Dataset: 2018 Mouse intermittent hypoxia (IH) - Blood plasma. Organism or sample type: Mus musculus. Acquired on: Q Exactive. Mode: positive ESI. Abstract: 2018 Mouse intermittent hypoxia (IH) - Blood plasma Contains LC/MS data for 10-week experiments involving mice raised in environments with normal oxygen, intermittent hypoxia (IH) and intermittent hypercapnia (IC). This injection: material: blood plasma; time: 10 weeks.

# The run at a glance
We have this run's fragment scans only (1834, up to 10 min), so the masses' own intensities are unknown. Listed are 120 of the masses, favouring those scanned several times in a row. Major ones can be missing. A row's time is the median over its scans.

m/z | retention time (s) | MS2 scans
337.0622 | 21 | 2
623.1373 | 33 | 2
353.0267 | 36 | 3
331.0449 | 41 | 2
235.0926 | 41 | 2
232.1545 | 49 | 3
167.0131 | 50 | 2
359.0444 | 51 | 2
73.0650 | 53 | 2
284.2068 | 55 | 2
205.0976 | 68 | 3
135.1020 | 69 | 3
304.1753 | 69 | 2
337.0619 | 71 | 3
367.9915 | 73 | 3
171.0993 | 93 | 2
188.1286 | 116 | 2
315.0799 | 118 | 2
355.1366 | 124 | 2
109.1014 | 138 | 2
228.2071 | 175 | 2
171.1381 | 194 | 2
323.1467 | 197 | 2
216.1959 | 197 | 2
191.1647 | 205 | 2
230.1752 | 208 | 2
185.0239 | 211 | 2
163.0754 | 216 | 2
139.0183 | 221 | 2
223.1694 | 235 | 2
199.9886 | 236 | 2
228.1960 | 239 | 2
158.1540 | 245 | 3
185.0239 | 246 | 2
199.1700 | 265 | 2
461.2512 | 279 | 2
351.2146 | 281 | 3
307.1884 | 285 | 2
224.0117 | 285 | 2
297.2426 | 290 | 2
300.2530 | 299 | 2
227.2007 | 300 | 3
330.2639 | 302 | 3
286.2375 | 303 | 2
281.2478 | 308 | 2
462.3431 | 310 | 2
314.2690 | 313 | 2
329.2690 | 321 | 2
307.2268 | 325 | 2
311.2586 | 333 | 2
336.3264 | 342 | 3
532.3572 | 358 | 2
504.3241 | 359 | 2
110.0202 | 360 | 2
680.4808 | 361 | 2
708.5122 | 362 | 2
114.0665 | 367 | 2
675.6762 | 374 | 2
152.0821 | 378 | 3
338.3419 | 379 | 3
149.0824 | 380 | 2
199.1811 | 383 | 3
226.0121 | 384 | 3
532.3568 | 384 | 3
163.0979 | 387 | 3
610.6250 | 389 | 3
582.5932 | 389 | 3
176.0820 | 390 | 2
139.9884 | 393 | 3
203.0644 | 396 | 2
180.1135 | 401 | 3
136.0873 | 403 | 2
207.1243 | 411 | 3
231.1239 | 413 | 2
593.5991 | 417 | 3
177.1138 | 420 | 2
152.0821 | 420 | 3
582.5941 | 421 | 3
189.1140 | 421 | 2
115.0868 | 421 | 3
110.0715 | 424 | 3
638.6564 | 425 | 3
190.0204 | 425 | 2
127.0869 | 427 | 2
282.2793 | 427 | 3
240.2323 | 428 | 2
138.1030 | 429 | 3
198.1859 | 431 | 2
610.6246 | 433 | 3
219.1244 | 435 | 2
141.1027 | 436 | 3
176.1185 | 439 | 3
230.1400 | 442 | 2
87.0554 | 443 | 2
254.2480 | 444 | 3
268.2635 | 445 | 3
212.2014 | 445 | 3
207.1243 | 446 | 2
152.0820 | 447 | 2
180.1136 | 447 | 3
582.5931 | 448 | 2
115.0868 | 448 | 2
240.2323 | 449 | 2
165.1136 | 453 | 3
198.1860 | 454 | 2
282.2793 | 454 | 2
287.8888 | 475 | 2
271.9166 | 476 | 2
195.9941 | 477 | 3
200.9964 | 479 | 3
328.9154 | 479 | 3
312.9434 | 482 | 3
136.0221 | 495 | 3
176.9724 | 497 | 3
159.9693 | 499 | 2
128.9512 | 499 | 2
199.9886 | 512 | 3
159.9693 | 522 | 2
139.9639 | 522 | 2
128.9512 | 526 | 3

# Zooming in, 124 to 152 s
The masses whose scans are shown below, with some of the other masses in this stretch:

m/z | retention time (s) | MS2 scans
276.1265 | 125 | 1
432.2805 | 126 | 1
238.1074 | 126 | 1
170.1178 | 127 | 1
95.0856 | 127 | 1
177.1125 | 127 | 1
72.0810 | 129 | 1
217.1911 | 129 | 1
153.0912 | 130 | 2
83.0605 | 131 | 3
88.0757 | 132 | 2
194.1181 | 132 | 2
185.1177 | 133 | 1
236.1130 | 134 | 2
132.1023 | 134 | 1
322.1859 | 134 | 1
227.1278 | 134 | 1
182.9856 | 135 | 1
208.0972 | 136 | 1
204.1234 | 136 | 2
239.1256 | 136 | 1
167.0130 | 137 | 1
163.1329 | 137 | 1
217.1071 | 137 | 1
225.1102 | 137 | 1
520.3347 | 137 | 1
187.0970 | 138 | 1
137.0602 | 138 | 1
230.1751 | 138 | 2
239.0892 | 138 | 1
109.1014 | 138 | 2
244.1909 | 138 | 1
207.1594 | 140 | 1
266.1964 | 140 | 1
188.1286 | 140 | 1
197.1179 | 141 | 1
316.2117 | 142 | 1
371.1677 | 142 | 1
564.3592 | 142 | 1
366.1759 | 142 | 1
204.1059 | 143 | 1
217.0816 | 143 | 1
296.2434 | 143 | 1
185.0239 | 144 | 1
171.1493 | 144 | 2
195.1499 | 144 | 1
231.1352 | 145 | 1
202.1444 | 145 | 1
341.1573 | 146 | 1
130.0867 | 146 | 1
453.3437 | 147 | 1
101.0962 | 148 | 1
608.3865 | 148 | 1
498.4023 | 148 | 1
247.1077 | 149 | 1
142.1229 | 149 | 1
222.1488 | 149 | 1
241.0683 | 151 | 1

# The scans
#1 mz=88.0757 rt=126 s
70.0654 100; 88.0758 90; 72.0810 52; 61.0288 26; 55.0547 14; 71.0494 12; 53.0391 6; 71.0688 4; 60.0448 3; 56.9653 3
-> Ion C4H10NO+, likely [M+H]+ of C4H9NO; structure open.
Peak assignments: 53.0391 C4H5+ | 70.0654 C4H8N+ | 71.0494 C4H7O+ | 88.0758 C4H10NO+ (precursor)
Ranked candidates for C4H9NO [M+H]+: 0.39 Isobutyramide, CC(C)C(N)=O | 0.05 3-aminobutan-2-one, CC(=O)C(C)N | 0.56 something else

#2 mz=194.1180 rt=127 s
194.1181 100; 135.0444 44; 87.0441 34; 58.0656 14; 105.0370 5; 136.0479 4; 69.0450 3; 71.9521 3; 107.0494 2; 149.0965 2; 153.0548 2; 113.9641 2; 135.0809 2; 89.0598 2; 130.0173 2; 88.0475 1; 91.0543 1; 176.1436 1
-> Ion C11H16NO2+, likely [M+H]+ of C11H15NO2; structure open.
Peak assignments: 58.0656 C3H8N+ | 87.0441 C4H7O2+ | 107.0494 C7H7O+ | 135.0444 C8H7O2+ | 135.0809 C9H11O+ | 149.0965 C10H13O+ | 194.1181 C11H16NO2+ (precursor)

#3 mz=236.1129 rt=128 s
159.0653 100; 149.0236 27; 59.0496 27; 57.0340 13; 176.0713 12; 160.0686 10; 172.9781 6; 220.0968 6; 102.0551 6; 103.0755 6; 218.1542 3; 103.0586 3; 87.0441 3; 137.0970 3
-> Ion C9H18NO6+, likely [M+NH4]+ of C9H14O6; structure open.
Peak assignments: 57.0340 C3H5O+ | 59.0496 C3H7O+ | 103.0755 C5H11O2+ | 159.0653 C7H11O4+
Ranked candidates for C9H14O6 [M+NH4]+: 0.24 1,1-diacetyloxypropan-2-yl acetate, CC(=O)OC(C)C(OC(C)=O)OC(C)=O | 0.21 triacetin, CC(=O)OCC(COC(C)=O)OC(C)=O | 0.05 3,3-diacetyloxypropyl acetate, CC(=O)OCCC(OC(C)=O)OC(C)=O | 0.50 something else

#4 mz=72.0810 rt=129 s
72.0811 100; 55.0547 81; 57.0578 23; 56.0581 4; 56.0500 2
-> Ion formula probably C4H10N+.
Peak assignments: 55.0547 C4H7+ | 72.0811 C4H10N+ (precursor)

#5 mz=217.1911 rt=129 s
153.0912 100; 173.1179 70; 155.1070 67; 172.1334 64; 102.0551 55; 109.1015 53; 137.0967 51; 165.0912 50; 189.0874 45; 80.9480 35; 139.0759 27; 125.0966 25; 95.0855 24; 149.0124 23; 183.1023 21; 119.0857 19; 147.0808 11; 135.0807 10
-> The ion at 109.1015 would be the monomer if this is a proton-bound dimer. Precursor loses C2H7N to 172.1334. Small ions: 172.1334 C9H18NO2+, 109.1015 C8H13+, 102.0551 C4H8NO2+, 95.0855 C7H11+.

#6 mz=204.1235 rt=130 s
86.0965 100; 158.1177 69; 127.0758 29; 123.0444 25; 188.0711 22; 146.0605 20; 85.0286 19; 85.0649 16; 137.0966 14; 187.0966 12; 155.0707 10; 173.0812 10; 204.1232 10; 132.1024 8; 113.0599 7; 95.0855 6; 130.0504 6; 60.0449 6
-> Ion formula C9H18NO4+; adduct and structure open.
Peak assignments: 60.0449 C2H6NO+ | 85.0286 C4H5O2+ | 85.0649 C5H9O+ | 86.0965 C5H12N+ | 95.0855 C7H11+ | 113.0599 C6H9O2+ | 123.0444 C7H7O2+ | 127.0758 C7H11O2+ | 130.0504 C5H8NO3+ | 132.1024 C6H14NO2+ | 155.0707 C8H11O3+ | 158.1177 C8H16NO2+ | 173.0812 C8H13O4+ | 187.0966 C9H15O4+ | 204.1232 C9H18NO4+ (precursor)

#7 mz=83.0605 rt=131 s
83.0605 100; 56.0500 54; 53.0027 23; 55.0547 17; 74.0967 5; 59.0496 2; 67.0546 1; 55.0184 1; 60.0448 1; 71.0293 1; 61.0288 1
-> Ion C4H7N2+, likely [M+H]+ of C4H6N2; structure open.
Peak assignments: 56.0500 C3H6N+ | 83.0605 C4H7N2+ (precursor)
Ranked candidates for C4H6N2 [M+H]+: 0.42 Fomepizole, Cc1cn[nH]c1 | 0.08 4-methylimidazole, Cc1cnc[nH]1 | 0.50 something else

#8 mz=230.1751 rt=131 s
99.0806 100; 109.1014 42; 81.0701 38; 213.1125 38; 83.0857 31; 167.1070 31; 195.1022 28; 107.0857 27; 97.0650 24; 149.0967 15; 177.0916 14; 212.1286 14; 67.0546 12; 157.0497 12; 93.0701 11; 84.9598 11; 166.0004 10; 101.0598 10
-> Ion formula C12H24NO3+; adduct and structure open.
Peak assignments: 67.0546 C5H7+ | 81.0701 C6H9+ | 83.0857 C6H11+ | 93.0701 C7H9+ | 97.0650 C6H9O+ | 99.0806 C6H11O+ | 101.0598 C5H9O2+ | 107.0857 C8H11+ | 109.1014 C8H13+ | 149.0967 C10H13O+ | 167.1070 C10H15O2+

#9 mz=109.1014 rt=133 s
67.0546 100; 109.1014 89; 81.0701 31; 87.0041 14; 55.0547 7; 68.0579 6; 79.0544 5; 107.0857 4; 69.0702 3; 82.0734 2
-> Ion formula C8H13+; adduct and structure open.
Peak assignments: 55.0547 C4H7+ | 67.0546 C5H7+ | 79.0544 C6H7+ | 81.0701 C6H9+ | 109.1014 C8H13+ (precursor)

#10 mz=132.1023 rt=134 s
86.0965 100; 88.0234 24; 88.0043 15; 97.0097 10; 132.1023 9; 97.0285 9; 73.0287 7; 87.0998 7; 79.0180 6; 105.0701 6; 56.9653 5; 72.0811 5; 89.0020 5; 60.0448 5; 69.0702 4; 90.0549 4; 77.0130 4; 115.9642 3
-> Ion C6H14NO2+, likely [M+H]+ of C6H13NO2; structure open.
Peak assignments: 60.0448 C2H6NO+ | 69.0702 C5H9+ | 72.0811 C4H10N+ | 73.0287 C3H5O2+ | 86.0965 C5H12N+ | 90.0549 C3H8NO2+ | 132.1023 C6H14NO2+ (precursor)
Ranked candidates for C6H13NO2 [M+H]+: 0.49 Leucine, CC(C)CC(N)C(=O)O | 0.08 Isoleucine, CCC(C)C(N)C(=O)O | 0.03 Norleucine, CCCCC(N)C(=O)O | 0.40 something else

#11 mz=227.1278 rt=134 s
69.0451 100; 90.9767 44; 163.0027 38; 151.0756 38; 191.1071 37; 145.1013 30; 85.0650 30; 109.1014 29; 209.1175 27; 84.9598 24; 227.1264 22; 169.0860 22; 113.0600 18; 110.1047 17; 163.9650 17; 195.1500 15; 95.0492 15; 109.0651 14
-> Ion formula probably C12H19O4+.
Peak assignments: 85.0650 C5H9O+ | 95.0492 C6H7O+ | 109.0651 C7H9O+ | 109.1014 C8H13+ | 113.0600 C6H9O2+ | 145.1013 C11H13+ | 151.0756 C9H11O2+ | 169.0860 C9H13O3+ | 191.1071 C12H15O2+ | 209.1175 C12H17O3+ | 227.1264 C12H19O4+ (precursor)

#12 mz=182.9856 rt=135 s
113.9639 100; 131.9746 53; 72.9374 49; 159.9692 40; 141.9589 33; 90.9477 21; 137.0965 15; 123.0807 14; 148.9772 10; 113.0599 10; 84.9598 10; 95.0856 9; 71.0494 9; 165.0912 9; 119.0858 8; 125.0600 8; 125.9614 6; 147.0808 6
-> Reads as inorganic or metal-containing ion. A better scan would help confirm this.

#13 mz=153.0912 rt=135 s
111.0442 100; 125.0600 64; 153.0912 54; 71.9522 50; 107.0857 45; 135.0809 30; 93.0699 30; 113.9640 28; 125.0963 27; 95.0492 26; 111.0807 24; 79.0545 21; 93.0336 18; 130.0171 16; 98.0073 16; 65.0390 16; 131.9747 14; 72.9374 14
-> Ion formula C9H13O2+; adduct and structure open.
Peak assignments: 65.0390 C5H5+ | 79.0545 C6H7+ | 93.0336 C6H5O+ | 93.0699 C7H9+ | 95.0492 C6H7O+ | 107.0857 C8H11+ | 111.0442 C6H7O2+ | 111.0807 C7H11O+ | 125.0600 C7H9O2+ | 125.0963 C8H13O+ | 135.0809 C9H11O+ | 153.0912 C9H13O2+ (precursor)

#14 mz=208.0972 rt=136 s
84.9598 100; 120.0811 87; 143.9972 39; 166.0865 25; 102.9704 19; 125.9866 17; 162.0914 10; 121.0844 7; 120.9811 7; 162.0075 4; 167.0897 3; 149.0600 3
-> [M+H]+ of C11H13NO3: N-acetylphenylalanine, CC(=O)NC(Cc1ccccc1)C(=O)O. Some main peaks are unassigned, so the spectrum may be mixed.

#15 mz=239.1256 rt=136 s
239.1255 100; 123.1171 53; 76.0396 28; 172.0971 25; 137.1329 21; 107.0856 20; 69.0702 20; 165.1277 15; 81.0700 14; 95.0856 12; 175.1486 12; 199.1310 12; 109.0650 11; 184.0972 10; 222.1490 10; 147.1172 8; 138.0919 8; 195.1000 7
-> Ion formula probably C11H20NaO4+. This spectrum alone may not be enough to confirm it.
Peak assignments: 69.0702 C5H9+ | 81.0700 C6H9+ | 95.0856 C7H11+ | 107.0856 C8H11+ | 109.0650 C7H9O+ | 123.1171 C9H15+ | 137.1329 C10H17+ | 147.1172 C11H15+ | 165.1277 C11H17O+ | 195.1000 C9H16NaO3+ | 239.1255 C11H20NaO4+ (precursor)

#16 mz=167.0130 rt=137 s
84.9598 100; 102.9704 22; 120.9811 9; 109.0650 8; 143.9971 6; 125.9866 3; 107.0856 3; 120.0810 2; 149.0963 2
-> Reads as inorganic or metal-containing ion.

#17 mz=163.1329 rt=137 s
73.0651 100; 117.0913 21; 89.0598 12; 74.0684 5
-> Likely Diethylene glycol diethyl ether, CCOCCOCCOCC (C8H18O3, [M+H]+).
Peak assignments: 73.0651 C4H9O+ | 89.0598 C4H9O2+ | 117.0913 C6H13O2+
Ranked candidates for C8H18O3 [M+H]+: 0.79 Diethylene glycol diethyl ether, CCOCCOCCOCC | 0.21 something else

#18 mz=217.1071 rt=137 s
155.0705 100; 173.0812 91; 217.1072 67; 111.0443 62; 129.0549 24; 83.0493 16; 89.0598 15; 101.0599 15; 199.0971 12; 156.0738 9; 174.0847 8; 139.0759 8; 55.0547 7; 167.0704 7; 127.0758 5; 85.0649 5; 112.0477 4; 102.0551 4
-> [M+H]+ of C10H16O5; best candidate, uncertain: Lactone G (AA-DEG), O=C1CCCCC(=O)OCCOCCO1.
Peak assignments: 55.0547 C4H7+ | 83.0493 C5H7O+ | 85.0649 C5H9O+ | 89.0598 C4H9O2+ | 101.0599 C5H9O2+ | 111.0443 C6H7O2+ | 127.0758 C7H11O2+ | 129.0549 C6H9O3+ | 139.0759 C8H11O2+ | 155.0705 C8H11O3+ | 167.0704 C9H11O3+ | 173.0812 C8H13O4+ | 199.0971 C10H15O4+ | 217.1072 C10H17O5+ (precursor)
Ranked candidates for C10H16O5 [M+H]+: 0.62 Lactone G (AA-DEG), O=C1CCCCC(=O)OCCOCCO1 | 0.38 something else

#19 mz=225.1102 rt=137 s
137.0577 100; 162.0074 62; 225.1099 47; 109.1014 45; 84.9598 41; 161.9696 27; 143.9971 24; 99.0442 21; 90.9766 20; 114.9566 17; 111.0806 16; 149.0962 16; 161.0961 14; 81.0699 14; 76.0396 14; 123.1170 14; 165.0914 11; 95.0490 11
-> Ion formula probably C10H18NaO4+. This spectrum alone may not be enough to confirm it.
Peak assignments: 81.0699 C6H9+ | 95.0490 C6H7O+ | 99.0442 C5H7O2+ | 109.1014 C8H13+ | 111.0806 C7H11O+ | 123.1170 C9H15+ | 137.0577 C6H10NaO2+ | 149.0962 C10H13O+ | 165.0914 C10H13O2+ | 225.1099 C10H18NaO4+ (precursor)

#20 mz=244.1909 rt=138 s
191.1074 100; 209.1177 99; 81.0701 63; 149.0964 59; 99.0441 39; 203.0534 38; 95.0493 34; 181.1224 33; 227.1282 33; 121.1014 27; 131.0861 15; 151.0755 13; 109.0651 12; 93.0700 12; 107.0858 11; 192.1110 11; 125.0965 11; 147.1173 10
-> Ion formula C13H26NO3+; adduct and structure open.
Peak assignments: 81.0701 C6H9+ | 93.0700 C7H9+ | 95.0493 C6H7O+ | 99.0441 C5H7O2+ | 107.0858 C8H11+ | 109.0651 C7H9O+ | 121.1014 C9H13+ | 125.0965 C8H13O+ | 131.0861 C10H11+ | 147.1173 C11H15+ | 149.0964 C10H13O+ | 181.1224 C11H17O2+

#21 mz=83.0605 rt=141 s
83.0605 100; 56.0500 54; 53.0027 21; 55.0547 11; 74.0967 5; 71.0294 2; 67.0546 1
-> Ion C4H7N2+, likely [M+H]+ of C4H6N2; structure open.
Peak assignments: 56.0500 C3H6N+ | 83.0605 C4H7N2+ (precursor)
Ranked candidates for C4H6N2 [M+H]+: 0.21 Fomepizole, Cc1cn[nH]c1 | 0.07 4-methylimidazole, Cc1cnc[nH]1 | 0.72 something else

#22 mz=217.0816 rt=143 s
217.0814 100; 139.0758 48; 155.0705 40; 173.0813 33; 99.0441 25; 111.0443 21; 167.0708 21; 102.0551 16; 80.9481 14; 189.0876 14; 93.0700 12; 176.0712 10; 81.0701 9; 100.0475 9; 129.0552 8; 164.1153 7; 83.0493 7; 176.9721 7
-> Ion formula probably C8H13N2O5+. This spectrum alone may not be enough to confirm it.

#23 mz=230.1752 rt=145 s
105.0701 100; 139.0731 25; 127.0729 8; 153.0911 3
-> Ion formula C12H24NO3+; adduct and structure open.
Peak assignments: 105.0701 C8H9+

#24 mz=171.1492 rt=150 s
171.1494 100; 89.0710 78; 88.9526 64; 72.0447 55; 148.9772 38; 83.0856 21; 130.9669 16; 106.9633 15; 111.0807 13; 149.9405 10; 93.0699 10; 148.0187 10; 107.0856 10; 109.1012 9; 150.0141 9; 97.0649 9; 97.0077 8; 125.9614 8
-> Ion formula C9H19N2O+; adduct and structure open.
Peak assignments: 72.0447 C3H6NO+ | 83.0856 C6H11+ | 89.0710 C3H9N2O+ | 93.0699 C7H9+ | 97.0649 C6H9O+ | 107.0856 C8H11+ | 109.1012 C8H13+ | 111.0807 C7H11O+ | 171.1494 C9H19N2O+ (precursor)
Ranked candidates for C9H18N2O [M+H]+: 0.37 3-Cyclohexyl-1,1-dimethylurea, CN(C)C(=O)NC1CCCCC1 | 0.63 something else

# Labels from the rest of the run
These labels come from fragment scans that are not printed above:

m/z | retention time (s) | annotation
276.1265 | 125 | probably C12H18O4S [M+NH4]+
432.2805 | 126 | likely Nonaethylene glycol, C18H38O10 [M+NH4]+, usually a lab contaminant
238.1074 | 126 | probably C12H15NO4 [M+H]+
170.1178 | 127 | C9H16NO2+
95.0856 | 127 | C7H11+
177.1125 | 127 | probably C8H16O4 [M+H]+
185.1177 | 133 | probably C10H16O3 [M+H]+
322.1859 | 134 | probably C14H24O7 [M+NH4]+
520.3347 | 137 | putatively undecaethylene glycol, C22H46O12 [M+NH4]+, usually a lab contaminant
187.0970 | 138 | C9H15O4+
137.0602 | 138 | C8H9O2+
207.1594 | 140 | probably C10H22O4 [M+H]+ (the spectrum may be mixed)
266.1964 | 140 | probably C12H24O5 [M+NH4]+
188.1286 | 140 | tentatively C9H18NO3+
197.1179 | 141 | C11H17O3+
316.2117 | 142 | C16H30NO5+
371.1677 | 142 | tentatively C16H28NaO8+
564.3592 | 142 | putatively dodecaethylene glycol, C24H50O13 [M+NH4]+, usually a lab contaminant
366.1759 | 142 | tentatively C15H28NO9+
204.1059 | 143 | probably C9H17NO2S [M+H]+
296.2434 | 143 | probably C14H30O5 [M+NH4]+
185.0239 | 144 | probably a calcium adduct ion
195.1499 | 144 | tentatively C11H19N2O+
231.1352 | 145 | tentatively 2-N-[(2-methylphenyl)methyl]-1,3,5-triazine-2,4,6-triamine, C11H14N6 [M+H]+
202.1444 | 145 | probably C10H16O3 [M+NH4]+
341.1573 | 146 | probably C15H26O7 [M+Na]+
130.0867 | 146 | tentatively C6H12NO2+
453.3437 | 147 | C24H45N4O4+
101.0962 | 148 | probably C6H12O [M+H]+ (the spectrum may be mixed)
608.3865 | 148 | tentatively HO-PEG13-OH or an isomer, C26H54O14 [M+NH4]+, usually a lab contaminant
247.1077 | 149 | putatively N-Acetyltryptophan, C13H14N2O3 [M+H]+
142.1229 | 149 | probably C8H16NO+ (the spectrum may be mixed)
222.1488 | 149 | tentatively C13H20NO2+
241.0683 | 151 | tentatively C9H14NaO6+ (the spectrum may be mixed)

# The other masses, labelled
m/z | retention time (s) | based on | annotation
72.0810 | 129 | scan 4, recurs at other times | tentatively C4H10N+ (perhaps background, or a peak's tail)
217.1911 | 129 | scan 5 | unknown
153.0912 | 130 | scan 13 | C9H13O2+
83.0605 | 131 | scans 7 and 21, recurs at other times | probably C4H6N2 [M+H]+ (perhaps background, or a peak's tail)
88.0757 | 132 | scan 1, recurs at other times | probably C4H9NO [M+H]+ (perhaps background, or a peak's tail)
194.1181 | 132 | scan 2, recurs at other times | probably C11H15NO2 [M+H]+ (perhaps background, or a peak's tail)
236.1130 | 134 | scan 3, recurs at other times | probably C9H14O6 [M+NH4]+ (perhaps background, or a peak's tail)
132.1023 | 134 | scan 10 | probably C6H13NO2 [M+H]+
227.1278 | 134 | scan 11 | tentatively C12H19O4+
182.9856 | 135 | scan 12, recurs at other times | probably an inorganic or metal-containing ion (perhaps background, or a peak's tail)
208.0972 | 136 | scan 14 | likely N-acetylphenylalanine, C11H13NO3 [M+H]+ (the spectrum may be mixed)
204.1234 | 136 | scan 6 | C9H18NO4+
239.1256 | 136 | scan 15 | tentatively C11H20NaO4+
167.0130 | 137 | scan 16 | probably an inorganic or metal-containing ion
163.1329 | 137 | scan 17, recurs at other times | likely Diethylene glycol diethyl ether, C8H18O3 [M+H]+, usually a lab contaminant (perhaps background, or a peak's tail)
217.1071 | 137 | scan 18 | tentatively Lactone G (AA-DEG), C10H16O5 [M+H]+, usually a lab contaminant
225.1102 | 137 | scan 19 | tentatively C10H18NaO4+
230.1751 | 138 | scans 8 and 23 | C12H24NO3+
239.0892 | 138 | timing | probably [M+Na]+ of the molecule that gives 217.1071 (tentatively Lactone G (AA-DEG)), usually a lab contaminant
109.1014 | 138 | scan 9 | C8H13+
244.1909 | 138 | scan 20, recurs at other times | C13H26NO3+ (perhaps background, or a peak's tail)
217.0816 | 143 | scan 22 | tentatively C8H13N2O5+
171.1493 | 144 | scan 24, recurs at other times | C9H19N2O+ (perhaps background, or a peak's tail)
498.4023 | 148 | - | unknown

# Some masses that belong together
- At 137 s, 2 masses probably come from one molecule, tentatively Lactone G (AA-DEG) (C10H16O5), usually a lab contaminant: 217.1071 [M+H]+ and 239.0892 [M+Na]+.